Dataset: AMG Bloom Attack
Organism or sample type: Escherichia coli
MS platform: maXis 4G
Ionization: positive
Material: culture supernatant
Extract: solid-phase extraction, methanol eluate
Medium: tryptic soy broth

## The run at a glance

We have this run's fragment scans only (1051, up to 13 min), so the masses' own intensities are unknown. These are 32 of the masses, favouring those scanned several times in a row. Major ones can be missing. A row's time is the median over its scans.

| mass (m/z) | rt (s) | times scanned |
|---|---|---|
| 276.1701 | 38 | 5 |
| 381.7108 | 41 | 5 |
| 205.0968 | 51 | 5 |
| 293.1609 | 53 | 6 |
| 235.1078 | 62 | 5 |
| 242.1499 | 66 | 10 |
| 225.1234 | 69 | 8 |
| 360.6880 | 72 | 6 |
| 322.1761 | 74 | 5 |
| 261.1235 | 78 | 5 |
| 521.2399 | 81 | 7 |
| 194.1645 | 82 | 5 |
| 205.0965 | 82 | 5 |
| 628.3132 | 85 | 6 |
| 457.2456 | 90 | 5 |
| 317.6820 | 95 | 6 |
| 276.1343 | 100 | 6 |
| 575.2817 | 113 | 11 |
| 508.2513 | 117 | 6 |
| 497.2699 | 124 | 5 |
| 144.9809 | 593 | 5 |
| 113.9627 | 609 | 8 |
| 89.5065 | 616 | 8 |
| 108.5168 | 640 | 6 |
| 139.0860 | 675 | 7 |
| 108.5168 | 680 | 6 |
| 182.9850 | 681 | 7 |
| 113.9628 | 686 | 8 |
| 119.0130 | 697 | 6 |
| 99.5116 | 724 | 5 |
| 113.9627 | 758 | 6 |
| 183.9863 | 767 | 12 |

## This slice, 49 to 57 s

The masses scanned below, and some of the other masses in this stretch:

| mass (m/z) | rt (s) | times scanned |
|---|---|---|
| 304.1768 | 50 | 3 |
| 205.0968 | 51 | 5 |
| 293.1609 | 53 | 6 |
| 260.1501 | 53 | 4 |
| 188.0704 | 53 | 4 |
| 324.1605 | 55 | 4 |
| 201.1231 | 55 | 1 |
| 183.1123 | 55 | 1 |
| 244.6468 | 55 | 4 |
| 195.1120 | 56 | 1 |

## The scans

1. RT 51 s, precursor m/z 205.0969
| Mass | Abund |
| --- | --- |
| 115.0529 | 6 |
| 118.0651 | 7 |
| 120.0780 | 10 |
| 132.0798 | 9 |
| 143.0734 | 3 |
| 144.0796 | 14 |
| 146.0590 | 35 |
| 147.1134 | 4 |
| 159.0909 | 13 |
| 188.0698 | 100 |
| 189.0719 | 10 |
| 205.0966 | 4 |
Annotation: [M+H]+ of Tryptophan (C11H12N2O2); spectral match. NC(Cc1c[nH]c2ccccc12)C(=O)O Could also be O=C(O)CNCc1c[nH]c2ccccc12. Class: Indoles and derivatives.
Annotated peaks: m/z 205.0966 C11H13N2O2+ (precursor) | m/z 188.0698 C11H10NO2+ (NH3 lost) | m/z 159.0909 C10H11N2+ (CH2O2 lost) | m/z 146.0590 C9H8NO+ (C2H5NO lost) | m/z 144.0796 C10H10N+ (CH3NO2 lost) | m/z 132.0798 C9H10N+ (C2H3NO2 lost) | m/z 118.0651 C8H8N+ (C3H5NO2 lost) | m/z 115.0529 C9H7+ (C2H6N2O2 lost)

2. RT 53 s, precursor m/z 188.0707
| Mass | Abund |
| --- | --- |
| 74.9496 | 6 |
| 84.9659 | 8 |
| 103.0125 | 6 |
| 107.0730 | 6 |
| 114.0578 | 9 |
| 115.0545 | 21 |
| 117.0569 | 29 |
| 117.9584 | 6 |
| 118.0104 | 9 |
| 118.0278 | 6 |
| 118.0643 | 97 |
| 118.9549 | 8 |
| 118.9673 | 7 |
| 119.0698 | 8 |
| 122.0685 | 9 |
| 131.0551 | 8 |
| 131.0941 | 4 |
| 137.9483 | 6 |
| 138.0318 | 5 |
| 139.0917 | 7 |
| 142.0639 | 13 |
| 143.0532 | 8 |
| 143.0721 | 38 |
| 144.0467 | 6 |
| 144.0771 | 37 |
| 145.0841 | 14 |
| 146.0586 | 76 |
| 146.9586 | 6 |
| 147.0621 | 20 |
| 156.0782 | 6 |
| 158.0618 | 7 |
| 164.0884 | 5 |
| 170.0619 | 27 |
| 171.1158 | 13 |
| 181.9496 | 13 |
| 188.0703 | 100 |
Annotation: Appears at about the same time as scan 1, and together they fit one molecule, C11H12N2O2, as [M+H]+ there and [M+H-NH3]+ here. That would make the ion C11H10NO2+.
Annotated peaks: m/z 188.0703 C11H10NO2+ (precursor) | m/z 146.0586 C9H8NO+ (C2H2O lost) | m/z 142.0639 C10H8N+ (CH2O2 lost) | m/z 118.0643 C8H8N+ (C3H2O2 lost) | m/z 118.0278 C7H4NO+ (C4H6O lost) | m/z 115.0545 C9H7+ (C2H3NO2 lost)

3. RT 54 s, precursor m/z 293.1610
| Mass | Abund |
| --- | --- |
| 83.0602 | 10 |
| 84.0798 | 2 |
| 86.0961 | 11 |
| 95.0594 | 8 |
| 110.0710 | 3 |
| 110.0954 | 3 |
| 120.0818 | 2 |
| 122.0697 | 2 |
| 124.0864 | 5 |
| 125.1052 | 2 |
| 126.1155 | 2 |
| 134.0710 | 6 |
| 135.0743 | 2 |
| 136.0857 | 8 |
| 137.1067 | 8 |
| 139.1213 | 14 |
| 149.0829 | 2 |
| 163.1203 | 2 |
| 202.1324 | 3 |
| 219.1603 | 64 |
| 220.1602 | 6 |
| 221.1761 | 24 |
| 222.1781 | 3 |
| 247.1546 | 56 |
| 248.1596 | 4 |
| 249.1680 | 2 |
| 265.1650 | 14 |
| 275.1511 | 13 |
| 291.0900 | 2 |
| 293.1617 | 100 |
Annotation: Ion formula C14H21N4O3+; adduct and structure open. (p = 0.99). Likely class: Carboxylic acids and derivatives.
Annotated peaks: m/z 293.1617 C14H21N4O3+ (precursor) | m/z 275.1511 C14H19N4O2+ (H2O lost) | m/z 265.1650 C13H21N4O2+ (CO lost) | m/z 247.1546 C13H19N4O+ (CH2O2 lost) | m/z 221.1761 C12H21N4+ (C2O3 lost) | m/z 219.1603 C12H19N4+ (C2H2O3 lost) | m/z 139.1213 C8H15N2+ (C6H6N2O3 lost) | m/z 137.1067 C8H13N2+ (C6H8N2O3 lost) | m/z 136.0857 C7H10N3+ (C7H11NO3 lost) | m/z 134.0710 C7H8N3+ (C7H13NO3 lost) | m/z 124.0864 C6H10N3+ (C8H11NO3 lost) | m/z 110.0954 C7H12N+ (C7H9N3O3 lost) | m/z 110.0710 C5H8N3+ (C9H13NO3 lost) | m/z 95.0594 C5H7N2+ (C9H14N2O3 lost) | m/z 86.0961 C5H12N+ | m/z 83.0602 C4H7N2+
Candidates for C14H20N4O3 [M+H]+, with the chance of each: CC(C)CC1NC=CN(C(Cc2cnc[nH]2)C(=O)O)C1=O (in silico) (0.10) | none of these (0.90)

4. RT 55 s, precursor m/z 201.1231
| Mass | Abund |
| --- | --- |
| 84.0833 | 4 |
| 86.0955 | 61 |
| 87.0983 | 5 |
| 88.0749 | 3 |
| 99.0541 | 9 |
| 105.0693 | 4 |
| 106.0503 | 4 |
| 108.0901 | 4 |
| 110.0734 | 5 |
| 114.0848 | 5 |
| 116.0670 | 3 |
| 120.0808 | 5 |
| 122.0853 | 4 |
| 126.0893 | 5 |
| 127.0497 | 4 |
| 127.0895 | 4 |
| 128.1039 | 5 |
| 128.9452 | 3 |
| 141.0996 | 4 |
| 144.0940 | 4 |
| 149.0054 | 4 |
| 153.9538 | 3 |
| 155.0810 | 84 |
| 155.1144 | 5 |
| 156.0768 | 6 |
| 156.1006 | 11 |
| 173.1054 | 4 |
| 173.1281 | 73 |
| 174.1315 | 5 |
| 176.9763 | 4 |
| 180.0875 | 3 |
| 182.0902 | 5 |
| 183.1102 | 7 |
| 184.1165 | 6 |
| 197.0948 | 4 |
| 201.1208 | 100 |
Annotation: Ion formula C9H17N2O3+; adduct and structure open. (p = 1.00). Likely class: Carboxylic acids and derivatives.
Annotated peaks: m/z 201.1208 C9H17N2O3+ (precursor) | m/z 173.1281 C8H17N2O2+ (CO lost) | m/z 156.1006 C8H14NO2+ (CH3NO lost) | m/z 155.0810 C7H11N2O2+ (C2H6O lost) | m/z 127.0497 C5H7N2O2+ (C4H10O lost) | m/z 120.0808 C8H10N+ | m/z 106.0503 C3H8NO3+ (C6H9N lost) | m/z 105.0693 C8H9+ | m/z 99.0541 C4H7N2O+ (C5H10O2 lost) | m/z 86.0955 C5H12N+ (C4H5NO3 lost)

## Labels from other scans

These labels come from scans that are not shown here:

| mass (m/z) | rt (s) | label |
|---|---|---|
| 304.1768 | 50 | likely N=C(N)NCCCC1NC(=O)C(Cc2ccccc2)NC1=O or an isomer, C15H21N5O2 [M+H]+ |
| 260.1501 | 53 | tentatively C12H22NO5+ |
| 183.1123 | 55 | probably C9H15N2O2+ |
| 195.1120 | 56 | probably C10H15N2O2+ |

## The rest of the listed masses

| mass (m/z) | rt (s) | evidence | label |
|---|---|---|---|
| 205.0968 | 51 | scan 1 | putatively Tryptophan or an isomer, C11H12N2O2 [M+H]+ |
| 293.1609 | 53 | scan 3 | C14H21N4O3+ |
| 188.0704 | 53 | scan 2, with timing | probably [M+H-NH3]+ of the molecule that gives 205.0968 (putatively Tryptophan or an isomer) |
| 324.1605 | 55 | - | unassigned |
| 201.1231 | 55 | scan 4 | C9H17N2O3+ |
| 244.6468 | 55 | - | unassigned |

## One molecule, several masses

- At 51 s, 2 masses probably come from one molecule, putatively Tryptophan or an isomer (C11H12N2O2): 205.0968 [M+H]+ and 188.0704 [M+H-NH3]+.